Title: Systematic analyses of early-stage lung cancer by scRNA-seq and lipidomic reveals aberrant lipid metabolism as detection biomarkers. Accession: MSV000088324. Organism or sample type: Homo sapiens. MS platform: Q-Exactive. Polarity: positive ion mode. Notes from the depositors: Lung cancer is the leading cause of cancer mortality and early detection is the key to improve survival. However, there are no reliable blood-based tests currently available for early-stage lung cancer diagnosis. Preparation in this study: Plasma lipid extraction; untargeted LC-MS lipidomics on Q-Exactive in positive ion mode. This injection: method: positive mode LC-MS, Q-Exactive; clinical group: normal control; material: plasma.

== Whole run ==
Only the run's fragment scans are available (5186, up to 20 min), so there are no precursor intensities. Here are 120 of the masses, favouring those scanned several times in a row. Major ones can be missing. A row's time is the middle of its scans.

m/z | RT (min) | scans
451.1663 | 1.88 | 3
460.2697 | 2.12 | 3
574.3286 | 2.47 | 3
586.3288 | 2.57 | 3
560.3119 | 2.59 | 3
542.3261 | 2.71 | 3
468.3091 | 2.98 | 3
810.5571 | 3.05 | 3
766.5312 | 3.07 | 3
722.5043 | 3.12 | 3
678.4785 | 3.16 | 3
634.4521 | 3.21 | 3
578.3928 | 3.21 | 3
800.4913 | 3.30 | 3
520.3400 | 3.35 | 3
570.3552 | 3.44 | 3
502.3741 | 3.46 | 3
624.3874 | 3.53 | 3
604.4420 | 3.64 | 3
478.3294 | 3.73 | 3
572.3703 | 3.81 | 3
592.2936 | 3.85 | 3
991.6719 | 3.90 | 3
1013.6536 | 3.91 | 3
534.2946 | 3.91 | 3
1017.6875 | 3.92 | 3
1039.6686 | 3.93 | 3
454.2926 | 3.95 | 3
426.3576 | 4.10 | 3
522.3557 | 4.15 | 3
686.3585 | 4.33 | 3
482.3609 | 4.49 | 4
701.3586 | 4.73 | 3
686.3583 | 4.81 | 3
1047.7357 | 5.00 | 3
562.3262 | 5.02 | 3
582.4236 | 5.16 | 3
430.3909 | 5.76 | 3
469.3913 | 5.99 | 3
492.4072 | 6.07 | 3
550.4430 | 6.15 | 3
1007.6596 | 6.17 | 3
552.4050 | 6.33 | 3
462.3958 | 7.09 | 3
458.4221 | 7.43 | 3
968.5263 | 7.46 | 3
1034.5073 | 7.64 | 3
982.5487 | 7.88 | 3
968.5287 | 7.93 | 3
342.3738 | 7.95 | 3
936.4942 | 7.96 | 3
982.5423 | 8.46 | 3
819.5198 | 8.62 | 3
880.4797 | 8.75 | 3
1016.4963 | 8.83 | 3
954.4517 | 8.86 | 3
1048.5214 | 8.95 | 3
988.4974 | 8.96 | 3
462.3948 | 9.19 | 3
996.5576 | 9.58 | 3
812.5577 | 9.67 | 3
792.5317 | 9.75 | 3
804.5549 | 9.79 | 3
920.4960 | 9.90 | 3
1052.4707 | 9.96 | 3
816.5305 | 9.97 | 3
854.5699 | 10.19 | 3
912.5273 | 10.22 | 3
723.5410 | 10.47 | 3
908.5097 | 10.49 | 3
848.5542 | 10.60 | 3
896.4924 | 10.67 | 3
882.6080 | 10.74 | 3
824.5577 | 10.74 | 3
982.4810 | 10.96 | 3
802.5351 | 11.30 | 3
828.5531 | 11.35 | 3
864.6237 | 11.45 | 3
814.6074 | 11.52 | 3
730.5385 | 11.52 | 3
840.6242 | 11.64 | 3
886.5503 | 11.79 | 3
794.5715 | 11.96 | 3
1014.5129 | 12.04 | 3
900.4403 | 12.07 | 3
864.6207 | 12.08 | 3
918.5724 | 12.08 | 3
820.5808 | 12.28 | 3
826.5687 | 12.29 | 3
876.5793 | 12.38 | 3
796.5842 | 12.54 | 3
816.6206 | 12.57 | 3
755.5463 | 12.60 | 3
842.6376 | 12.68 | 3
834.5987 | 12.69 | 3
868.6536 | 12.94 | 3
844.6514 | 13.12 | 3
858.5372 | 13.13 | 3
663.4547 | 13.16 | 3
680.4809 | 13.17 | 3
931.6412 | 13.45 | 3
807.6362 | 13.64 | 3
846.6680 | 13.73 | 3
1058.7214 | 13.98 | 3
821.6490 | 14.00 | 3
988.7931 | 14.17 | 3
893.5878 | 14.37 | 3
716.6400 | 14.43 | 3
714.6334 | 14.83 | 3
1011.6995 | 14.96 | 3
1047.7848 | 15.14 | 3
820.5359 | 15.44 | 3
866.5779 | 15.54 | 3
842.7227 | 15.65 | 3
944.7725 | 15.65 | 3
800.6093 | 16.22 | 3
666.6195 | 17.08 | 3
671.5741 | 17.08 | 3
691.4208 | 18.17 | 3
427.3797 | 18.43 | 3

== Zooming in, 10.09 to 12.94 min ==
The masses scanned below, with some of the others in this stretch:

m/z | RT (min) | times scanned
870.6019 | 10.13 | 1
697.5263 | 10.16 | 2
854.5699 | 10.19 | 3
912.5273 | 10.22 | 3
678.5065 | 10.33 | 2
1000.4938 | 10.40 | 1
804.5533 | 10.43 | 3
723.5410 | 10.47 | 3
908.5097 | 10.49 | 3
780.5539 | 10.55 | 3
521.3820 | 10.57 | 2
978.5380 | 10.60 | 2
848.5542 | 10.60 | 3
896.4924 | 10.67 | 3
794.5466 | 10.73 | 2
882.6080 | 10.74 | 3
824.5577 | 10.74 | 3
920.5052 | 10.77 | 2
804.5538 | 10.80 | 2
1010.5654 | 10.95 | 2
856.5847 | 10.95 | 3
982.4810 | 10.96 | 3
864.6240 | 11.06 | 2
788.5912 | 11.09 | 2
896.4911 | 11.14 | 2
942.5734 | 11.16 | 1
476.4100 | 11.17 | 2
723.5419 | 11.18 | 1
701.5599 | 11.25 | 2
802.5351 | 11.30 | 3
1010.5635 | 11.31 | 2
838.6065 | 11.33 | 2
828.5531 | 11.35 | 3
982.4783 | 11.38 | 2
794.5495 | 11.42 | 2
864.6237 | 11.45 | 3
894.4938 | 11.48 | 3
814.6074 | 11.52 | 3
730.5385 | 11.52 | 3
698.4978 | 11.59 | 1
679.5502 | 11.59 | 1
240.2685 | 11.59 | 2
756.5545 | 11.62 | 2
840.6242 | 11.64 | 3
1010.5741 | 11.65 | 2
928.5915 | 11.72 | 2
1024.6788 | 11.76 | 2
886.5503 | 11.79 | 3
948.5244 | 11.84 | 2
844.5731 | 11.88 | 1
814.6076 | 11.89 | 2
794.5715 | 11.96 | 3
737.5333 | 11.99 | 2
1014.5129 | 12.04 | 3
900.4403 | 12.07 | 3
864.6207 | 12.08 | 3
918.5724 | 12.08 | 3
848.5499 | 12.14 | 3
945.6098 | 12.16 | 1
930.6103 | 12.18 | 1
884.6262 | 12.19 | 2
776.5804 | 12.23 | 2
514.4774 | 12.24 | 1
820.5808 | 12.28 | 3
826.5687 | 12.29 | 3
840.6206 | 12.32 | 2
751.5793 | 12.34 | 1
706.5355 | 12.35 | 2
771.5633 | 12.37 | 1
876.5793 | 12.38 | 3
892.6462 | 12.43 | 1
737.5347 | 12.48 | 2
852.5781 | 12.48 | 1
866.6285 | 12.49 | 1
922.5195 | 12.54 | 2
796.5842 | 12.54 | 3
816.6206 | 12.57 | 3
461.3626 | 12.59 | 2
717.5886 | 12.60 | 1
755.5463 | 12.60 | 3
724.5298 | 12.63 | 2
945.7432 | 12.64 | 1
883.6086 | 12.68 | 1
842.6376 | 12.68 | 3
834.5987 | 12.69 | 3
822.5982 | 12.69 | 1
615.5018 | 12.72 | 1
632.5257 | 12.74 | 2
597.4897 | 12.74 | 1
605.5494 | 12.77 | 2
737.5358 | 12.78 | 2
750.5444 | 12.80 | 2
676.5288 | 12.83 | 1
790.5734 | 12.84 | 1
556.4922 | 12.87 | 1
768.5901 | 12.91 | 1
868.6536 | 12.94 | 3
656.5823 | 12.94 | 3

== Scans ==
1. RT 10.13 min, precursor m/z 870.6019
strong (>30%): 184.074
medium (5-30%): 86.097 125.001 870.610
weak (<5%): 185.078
Best ion formula, uncertain: C51H85NO8P+. A better scan would help confirm this.
Peak assignments:
86.097 = C5H12N+
125.001 = C2H6O4P+
870.610 = precursor

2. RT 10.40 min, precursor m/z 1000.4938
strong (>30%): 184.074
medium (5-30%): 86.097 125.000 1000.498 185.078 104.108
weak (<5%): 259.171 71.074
By mass alone: 104.108 C5H14NO+, 86.097 C5H12N+.

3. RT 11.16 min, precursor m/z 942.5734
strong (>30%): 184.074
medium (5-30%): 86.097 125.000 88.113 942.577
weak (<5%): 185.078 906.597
By mass alone: 88.113 C5H14N+, 86.097 C5H12N+.

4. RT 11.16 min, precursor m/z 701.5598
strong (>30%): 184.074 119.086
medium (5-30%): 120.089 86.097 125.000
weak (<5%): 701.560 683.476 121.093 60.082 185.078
SM 34:2;O2, C39H77N2O6P, [M+H]+; sphingomyelin by its class-specific fragments.
Peak assignments:
86.097 = C5H12N+
119.086 = C9H11+
125.000 = C2H6O4P+
701.560 = precursor

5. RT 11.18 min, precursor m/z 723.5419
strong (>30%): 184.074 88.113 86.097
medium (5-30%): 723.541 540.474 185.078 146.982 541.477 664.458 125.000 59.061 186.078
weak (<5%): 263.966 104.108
Comes out with scan 4, and together they fit one molecule, C39H77N2O6P, as [M+H]+ there and [M+Na]+ here. The ion is then C39H77N2NaO6P+.
Peak assignments:
59.061 = C2H7N2+
86.097 = C5H12N+
88.113 = C5H14N+
723.541 = precursor

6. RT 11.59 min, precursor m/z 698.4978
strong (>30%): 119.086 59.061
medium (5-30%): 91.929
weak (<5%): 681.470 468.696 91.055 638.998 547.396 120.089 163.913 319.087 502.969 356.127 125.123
Best ion formula, uncertain: C42H68NO7+. A better scan would help confirm this.
Peak assignments:
119.086 = C9H11+
Possible structures for C42H64O7 [M+NH4]+ (probability):
0.21 CCCCCCCCCCCCCCCCCC(=O)OCC(O)C1OC(c2ccc(C)c(C)c2)OC2COC(c3ccc(C)c(C)c3)OC21
0.79 none of these

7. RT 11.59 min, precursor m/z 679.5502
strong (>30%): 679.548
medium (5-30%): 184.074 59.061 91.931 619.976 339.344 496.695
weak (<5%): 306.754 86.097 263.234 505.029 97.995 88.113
By mass alone: 88.113 C5H14N+, 86.097 C5H12N+, 59.061 C2H7N2+.

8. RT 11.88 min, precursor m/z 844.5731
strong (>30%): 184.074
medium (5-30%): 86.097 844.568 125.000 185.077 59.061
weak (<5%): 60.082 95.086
By mass alone: 86.097 C5H12N+, 59.061 C2H7N2+.

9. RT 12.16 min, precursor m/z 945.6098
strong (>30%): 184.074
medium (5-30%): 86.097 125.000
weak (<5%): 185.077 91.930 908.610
Best ion formula, uncertain: C48H90N4O10PS+.
Peak assignments:
86.097 = C5H12N+

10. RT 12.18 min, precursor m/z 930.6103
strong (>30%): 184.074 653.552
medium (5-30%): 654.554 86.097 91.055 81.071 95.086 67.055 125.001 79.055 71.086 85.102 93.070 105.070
Precursor ion composition C49H89NO13P+; no structure assigned.
Peak assignments:
67.055 = C5H7+
71.086 = C5H11+
79.055 = C6H7+
81.071 = C6H9+
85.102 = C6H13+
86.097 = C5H12N+
91.055 = C7H7+
93.070 = C7H9+
95.086 = C7H11+
105.070 = C8H9+
125.001 = C2H6O4P+

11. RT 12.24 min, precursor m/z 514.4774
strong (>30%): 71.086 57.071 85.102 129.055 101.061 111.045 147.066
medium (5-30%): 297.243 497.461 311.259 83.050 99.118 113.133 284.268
By mass alone: 113.133 C8H17+, 99.118 C7H15+, 85.102 C6H13+, 71.086 C5H11+, 57.071 C4H9+.

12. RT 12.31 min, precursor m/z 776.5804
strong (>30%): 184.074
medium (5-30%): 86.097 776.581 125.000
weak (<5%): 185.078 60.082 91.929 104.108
Ion C42H83NO9P+, likely [M+H]+ of C42H82NO9P; structure open. Class: Glycerophospholipids.
Peak assignments:
86.097 = C5H12N+
125.000 = C2H6O4P+
776.581 = precursor

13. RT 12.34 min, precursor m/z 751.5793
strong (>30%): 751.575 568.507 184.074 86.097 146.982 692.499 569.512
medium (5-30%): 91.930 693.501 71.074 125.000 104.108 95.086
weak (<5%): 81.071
The ion is C41H81N2NaO6P+. Class: Sphingolipids.
Peak assignments:
81.071 = C6H9+
86.097 = C5H12N+
95.086 = C7H11+
104.108 = C5H14NO+
692.499 = C38H72NNaO6P+ loss of C3H9N
751.575 = precursor

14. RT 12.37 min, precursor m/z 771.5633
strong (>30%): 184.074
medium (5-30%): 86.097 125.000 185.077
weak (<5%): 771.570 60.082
Best ion formula, uncertain: C42H80N2O8P+.
Peak assignments:
86.097 = C5H12N+
125.000 = C2H6O4P+
771.570 = precursor

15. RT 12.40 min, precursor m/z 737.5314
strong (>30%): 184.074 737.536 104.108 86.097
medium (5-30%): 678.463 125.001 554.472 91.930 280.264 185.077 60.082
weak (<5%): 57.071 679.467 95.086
Neutral losses: C3H9N to 678.463. By mass alone: 104.108 C5H14NO+, 86.097 C5H12N+, 60.082 C3H10N+. Possible markers: 104.108 (choline).

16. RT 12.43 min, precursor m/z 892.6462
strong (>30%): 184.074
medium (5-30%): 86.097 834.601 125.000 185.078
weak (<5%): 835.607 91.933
Best ion formula, uncertain: C51H91NO9P+.
Peak assignments:
86.097 = C5H12N+
125.000 = C2H6O4P+
834.601 = C48H85NO8P+ loss of C3H6O

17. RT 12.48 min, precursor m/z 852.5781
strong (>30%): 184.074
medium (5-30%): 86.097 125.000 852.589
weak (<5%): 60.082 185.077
The ion is C47H83NO10P+. Class: Glycerophospholipids.
Peak assignments:
86.097 = C5H12N+
125.000 = C2H6O4P+
852.589 = precursor

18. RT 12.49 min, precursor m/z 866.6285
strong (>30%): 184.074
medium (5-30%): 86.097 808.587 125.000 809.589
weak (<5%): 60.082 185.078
Best ion formula, uncertain: C49H89NO9P+.
Peak assignments:
86.097 = C5H12N+
125.000 = C2H6O4P+
808.587 = C46H83NO8P+ loss of C3H6O

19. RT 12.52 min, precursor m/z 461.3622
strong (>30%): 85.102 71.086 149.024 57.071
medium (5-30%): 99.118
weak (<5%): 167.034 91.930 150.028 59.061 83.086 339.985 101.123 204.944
Tentatively CC(C)CCCCCCCCOC(=O)c1ccccc1C(=O)OCCCCCCCC(C)C or a related isomer (C29H48O4, [M+H]+). Class: Benzene and substituted derivatives.
Peak assignments:
57.071 = C4H9+
71.086 = C5H11+
85.102 = C6H13+
99.118 = C7H15+
149.024 = C8H5O3+
167.034 = C8H7O4+
Possible structures for C29H48O4 [M+H]+ (probability):
0.11 CC(C)CCCCCCCCOC(=O)c1ccccc1C(=O)OCCCCCCCC(C)C
0.08 1-O-decyl 2-O-undecyl benzene-1,2-dicarboxylate, CCCCCCCCCCCOC(=O)c1ccccc1C(=O)OCCCCCCCCCC
0.05 CC(C)CCCCCCCCCCOC(=O)c1ccccc1C(=O)OCCCCCC(C)C
0.04 1-O-decyl 2-O-(9-methyldecyl) benzene-1,2-dicarboxylate, CCCCCCCCCCOC(=O)c1ccccc1C(=O)OCCCCCCCCC(C)C
0.03 2-O-(8-methylnonyl) 1-O-undecyl benzene-1,2-dicarboxylate, CCCCCCCCCCCOC(=O)c1ccccc1C(=O)OCCCCCCCC(C)C
0.69 none of these

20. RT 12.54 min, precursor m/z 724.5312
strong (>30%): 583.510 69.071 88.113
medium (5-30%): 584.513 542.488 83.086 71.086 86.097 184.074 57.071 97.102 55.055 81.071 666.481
Best ion formula, uncertain: C41H75NO7P+. Class: Glycerophospholipids.
Peak assignments:
55.055 = C4H7+
57.071 = C4H9+
69.071 = C5H9+
71.086 = C5H11+
81.071 = C6H9+
83.086 = C6H11+
86.097 = C5H12N+
88.113 = C5H14N+
97.102 = C7H13+
583.510 = C39H67O3+

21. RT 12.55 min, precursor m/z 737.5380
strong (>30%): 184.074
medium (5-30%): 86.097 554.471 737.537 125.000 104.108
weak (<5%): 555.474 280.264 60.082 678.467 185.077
By mass alone: 104.108 C5H14NO+, 86.097 C5H12N+.

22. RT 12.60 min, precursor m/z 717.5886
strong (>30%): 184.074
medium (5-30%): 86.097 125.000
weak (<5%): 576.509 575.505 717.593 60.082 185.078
Level 3: SM 35:1;O2 | C40H81N2O6P | [M+H]+.
Peak assignments:
86.097 = C5H12N+
125.000 = C2H6O4P+
717.593 = precursor

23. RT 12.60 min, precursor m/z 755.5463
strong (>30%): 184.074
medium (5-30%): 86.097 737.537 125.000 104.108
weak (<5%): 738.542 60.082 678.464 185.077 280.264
Comes out with scan 22, and the two masses fit one molecule, C40H81N2O6P, as [M+H]+ there and [M+K]+ here. From this scan alone: Neutral losses: H2O to 737.537. By mass alone: 104.108 C5H14NO+, 86.097 C5H12N+.

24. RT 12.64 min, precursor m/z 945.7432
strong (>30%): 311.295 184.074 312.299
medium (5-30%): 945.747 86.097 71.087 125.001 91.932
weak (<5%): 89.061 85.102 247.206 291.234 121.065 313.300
Best ion formula, uncertain: C56H102N2O7P+.
Peak assignments:
71.087 = C5H11+
85.102 = C6H13+
86.097 = C5H12N+
125.001 = C2H6O4P+
311.295 = C20H39O2+
945.747 = precursor

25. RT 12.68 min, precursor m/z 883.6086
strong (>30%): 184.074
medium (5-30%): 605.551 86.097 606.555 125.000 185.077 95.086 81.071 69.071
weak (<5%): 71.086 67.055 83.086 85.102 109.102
By mass alone: 95.086 C7H11+, 86.097 C5H12N+, 81.071 C6H9+, 69.071 C5H9+.

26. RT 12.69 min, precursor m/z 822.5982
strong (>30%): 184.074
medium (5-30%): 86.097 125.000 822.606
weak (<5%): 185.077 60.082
The ion is C45H86NNaO8P+. Class: Glycerophospholipids. Another ion of the same compound would help confirm this.
Peak assignments:
60.082 = C3H10N+
86.097 = C5H12N+
822.606 = precursor

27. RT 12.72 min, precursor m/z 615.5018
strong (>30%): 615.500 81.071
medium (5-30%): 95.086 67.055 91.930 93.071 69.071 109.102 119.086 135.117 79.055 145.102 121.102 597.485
The ion is C39H67O5+. Class: Glycerolipids.
Peak assignments:
67.055 = C5H7+
69.071 = C5H9+
79.055 = C6H7+
81.071 = C6H9+
93.071 = C7H9+
95.086 = C7H11+
109.102 = C8H13+
119.086 = C9H11+
121.102 = C9H13+
135.117 = C10H15+
145.102 = C11H13+
615.500 = precursor

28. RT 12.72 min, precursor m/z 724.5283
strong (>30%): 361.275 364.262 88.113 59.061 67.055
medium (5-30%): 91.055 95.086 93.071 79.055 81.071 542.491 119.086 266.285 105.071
The ion is C41H75NO7P+. Class: Glycerophospholipids.
Peak assignments:
67.055 = C5H7+
79.055 = C6H7+
81.071 = C6H9+
88.113 = C5H14N+
91.055 = C7H7+
93.071 = C7H9+
95.086 = C7H11+
105.071 = C8H9+
119.086 = C9H11+
266.285 = C18H36N+
361.275 = C23H37O3+
364.262 = C18H39NO4P+

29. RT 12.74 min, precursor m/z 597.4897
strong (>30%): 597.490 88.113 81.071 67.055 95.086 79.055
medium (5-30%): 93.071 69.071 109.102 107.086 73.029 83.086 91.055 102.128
Best ion formula, uncertain: C39H65O4+. Another ion of the same compound would help confirm this.
Peak assignments:
67.055 = C5H7+
69.071 = C5H9+
73.029 = C3H5O2+
79.055 = C6H7+
81.071 = C6H9+
83.086 = C6H11+
91.055 = C7H7+
93.071 = C7H9+
95.086 = C7H11+
107.086 = C8H11+
109.102 = C8H13+
597.490 = precursor

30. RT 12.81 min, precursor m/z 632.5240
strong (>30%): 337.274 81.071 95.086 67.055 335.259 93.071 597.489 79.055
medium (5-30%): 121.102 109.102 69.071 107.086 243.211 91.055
The fragments point to diacylglycerol: DG 18:2_18:3, C39H66O5, [M+NH4]+.
Peak assignments:
67.055 = C5H7+
69.071 = C5H9+
79.055 = C6H7+
81.071 = C6H9+
91.055 = C7H7+
93.071 = C7H9+
95.086 = C7H11+
107.086 = C8H11+
109.102 = C8H13+
121.102 = C9H13+
243.211 = C18H27+
335.259 = C21H35O3+
337.274 = C21H37O3+
597.489 = C39H65O4+ loss of H2O + NH3

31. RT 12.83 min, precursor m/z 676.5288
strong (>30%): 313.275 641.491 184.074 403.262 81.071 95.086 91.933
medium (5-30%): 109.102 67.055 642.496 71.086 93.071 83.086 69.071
Level 3: PC O-29:1 | C37H74NO7P | [M+H]+.
Peak assignments:
67.055 = C5H7+
69.071 = C5H9+
71.086 = C5H11+
81.071 = C6H9+
83.086 = C6H11+
93.071 = C7H9+
95.086 = C7H11+
109.102 = C8H13+
313.275 = C19H37O3+
403.262 = C21H40O5P+
641.491 = C37H70O6P+ loss of H2O + NH3

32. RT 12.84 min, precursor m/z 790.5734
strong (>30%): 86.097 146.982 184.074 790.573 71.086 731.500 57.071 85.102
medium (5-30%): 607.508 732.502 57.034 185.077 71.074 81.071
The ion is C44H82NNaO7P+. Class: Glycerophospholipids.
Peak assignments:
57.034 = C3H5O+
57.071 = C4H9+
71.086 = C5H11+
81.071 = C6H9+
85.102 = C6H13+
86.097 = C5H12N+
146.982 = C2H5NaO4P+
731.500 = C41H73NaO7P+ loss of C3H9N
790.573 = precursor

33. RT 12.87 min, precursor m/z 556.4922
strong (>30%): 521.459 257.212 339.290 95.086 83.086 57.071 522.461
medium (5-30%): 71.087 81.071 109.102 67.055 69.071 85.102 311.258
The ion is C33H66NO5+. Class: Glycerolipids.
Peak assignments:
57.071 = C4H9+
67.055 = C5H7+
69.071 = C5H9+
71.087 = C5H11+
81.071 = C6H9+
83.086 = C6H11+
85.102 = C6H13+
95.086 = C7H11+
109.102 = C8H13+
257.212 = C15H29O3+
311.258 = C19H35O3+
339.290 = C21H39O3+
521.459 = C33H61O4+ loss of H2O + NH3

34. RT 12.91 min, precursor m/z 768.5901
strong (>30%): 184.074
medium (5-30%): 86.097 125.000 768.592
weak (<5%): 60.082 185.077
Lipid: PC O-36:4 (C44H82NO7P, [M+H]+).
Peak assignments:
86.097 = C5H12N+
125.000 = C2H6O4P+
768.592 = precursor

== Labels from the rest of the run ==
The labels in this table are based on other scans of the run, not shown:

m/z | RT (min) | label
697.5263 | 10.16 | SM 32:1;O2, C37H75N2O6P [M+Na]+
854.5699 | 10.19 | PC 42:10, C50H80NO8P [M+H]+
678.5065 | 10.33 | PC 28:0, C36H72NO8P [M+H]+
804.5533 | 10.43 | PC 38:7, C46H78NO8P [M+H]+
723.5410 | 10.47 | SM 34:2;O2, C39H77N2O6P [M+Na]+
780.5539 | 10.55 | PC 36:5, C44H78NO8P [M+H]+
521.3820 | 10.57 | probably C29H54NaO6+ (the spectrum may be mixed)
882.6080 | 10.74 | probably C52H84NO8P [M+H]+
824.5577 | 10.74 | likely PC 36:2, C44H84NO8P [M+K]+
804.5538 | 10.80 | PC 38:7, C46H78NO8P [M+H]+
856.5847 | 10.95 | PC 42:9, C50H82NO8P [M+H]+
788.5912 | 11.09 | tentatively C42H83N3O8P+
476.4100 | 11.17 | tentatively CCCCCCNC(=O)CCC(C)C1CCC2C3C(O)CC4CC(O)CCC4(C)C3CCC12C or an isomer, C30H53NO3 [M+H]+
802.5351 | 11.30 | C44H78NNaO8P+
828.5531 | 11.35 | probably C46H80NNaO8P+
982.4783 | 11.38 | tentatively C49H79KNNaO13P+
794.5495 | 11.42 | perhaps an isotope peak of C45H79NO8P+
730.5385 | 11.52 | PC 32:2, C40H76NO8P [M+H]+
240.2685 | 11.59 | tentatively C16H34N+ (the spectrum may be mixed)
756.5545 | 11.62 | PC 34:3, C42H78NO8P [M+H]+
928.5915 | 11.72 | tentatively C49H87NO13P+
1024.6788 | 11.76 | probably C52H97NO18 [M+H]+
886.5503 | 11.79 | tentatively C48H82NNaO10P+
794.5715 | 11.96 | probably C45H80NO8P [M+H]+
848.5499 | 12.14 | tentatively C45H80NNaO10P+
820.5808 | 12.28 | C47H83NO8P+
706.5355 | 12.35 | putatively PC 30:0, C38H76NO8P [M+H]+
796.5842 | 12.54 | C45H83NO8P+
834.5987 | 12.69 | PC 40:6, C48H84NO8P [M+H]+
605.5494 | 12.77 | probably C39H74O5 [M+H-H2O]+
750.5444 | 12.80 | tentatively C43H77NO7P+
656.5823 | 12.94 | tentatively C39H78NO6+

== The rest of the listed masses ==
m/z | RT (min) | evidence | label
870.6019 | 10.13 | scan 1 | tentatively C51H85NO8P+
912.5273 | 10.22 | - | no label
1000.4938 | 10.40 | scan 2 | no label
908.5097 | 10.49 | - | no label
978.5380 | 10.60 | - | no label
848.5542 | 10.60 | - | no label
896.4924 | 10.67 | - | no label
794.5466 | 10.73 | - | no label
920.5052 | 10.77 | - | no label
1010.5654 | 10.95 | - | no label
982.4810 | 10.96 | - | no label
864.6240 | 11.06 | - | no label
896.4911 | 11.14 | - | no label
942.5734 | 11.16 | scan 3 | no label
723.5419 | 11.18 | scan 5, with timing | probably [M+Na]+ of the molecule that gives 701.5599 (SM 34:2;O2)
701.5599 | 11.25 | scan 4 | SM 34:2;O2, C39H77N2O6P [M+H]+
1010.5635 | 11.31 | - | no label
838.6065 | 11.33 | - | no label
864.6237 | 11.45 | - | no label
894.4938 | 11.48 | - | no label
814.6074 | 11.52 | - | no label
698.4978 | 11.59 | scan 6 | tentatively C42H68NO7+
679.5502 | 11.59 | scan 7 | no label
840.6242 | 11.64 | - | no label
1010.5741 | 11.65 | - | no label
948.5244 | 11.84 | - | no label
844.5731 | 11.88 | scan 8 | no label
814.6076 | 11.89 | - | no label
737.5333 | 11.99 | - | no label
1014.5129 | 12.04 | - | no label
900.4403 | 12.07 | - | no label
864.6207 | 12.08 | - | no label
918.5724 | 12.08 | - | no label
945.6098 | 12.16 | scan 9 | tentatively C48H90N4O10PS+
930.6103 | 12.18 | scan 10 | C49H89NO13P+
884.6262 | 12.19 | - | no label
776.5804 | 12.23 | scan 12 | probably C42H82NO9P [M+H]+
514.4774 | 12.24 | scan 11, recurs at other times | no label (perhaps background, or a peak's tail)
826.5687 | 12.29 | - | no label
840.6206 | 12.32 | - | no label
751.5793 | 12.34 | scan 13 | C41H81N2NaO6P+
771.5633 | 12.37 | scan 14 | tentatively C42H80N2O8P+
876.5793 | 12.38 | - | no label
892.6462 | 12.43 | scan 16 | tentatively C51H91NO9P+
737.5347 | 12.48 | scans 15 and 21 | no label
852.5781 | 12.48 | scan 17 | C47H83NO10P+
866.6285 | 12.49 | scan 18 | tentatively C49H89NO9P+
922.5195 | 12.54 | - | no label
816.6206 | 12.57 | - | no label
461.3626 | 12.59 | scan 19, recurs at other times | tentatively CC(C)CCCCCCCCOC(=O)c1ccccc1C(=O)OCCCCCCCC(C)C or an isomer, C29H48O4 [M+H]+, usually a lab contaminant (perhaps background, or a peak's tail)
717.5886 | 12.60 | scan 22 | SM 35:1;O2, C40H81N2O6P [M+H]+
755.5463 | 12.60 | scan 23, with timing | probably [M+K]+ of the molecule that gives 717.5886 (SM 35:1;O2)
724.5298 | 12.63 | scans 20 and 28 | tentatively C41H75NO7P+
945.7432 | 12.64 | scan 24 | tentatively C56H102N2O7P+
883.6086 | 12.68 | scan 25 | no label
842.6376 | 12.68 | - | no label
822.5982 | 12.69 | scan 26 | probably C45H86NNaO8P+
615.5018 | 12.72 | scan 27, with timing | probably [M+H]+ of the molecule that gives 632.5257 (DG 18:2_18:3)
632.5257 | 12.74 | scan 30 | DG 18:2_18:3, C39H66O5 [M+NH4]+
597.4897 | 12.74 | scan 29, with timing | probably [M+H-H2O]+ of the molecule that gives 632.5257 (DG 18:2_18:3)
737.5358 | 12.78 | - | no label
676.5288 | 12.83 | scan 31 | PC O-29:1, C37H74NO7P [M+H]+
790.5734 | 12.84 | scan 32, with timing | probably [M+Na]+ of the molecule that gives 768.5901 (PC O-36:4)
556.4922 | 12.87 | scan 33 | C33H66NO5+
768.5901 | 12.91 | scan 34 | PC O-36:4, C44H82NO7P [M+H]+
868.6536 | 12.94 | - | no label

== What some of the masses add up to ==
- At 11.25 min, 2 masses probably come from one molecule, SM 34:2;O2 (C39H77N2O6P): 701.5599 [M+H]+ and 723.5419 [M+Na]+.
- At 12.60 min, 2 masses probably come from one molecule, SM 35:1;O2 (C40H81N2O6P): 717.5886 [M+H]+ and 755.5463 [M+K]+.
- At 12.74 min, 3 masses probably come from one molecule, DG 18:2_18:3 (C39H66O5): 632.5257 [M+NH4]+, 615.5018 [M+H]+ and 597.4897 [M+H-H2O]+.
- At 12.91 min, 2 masses probably come from one molecule, PC O-36:4 (C44H82NO7P): 768.5901 [M+H]+ and 790.5734 [M+Na]+.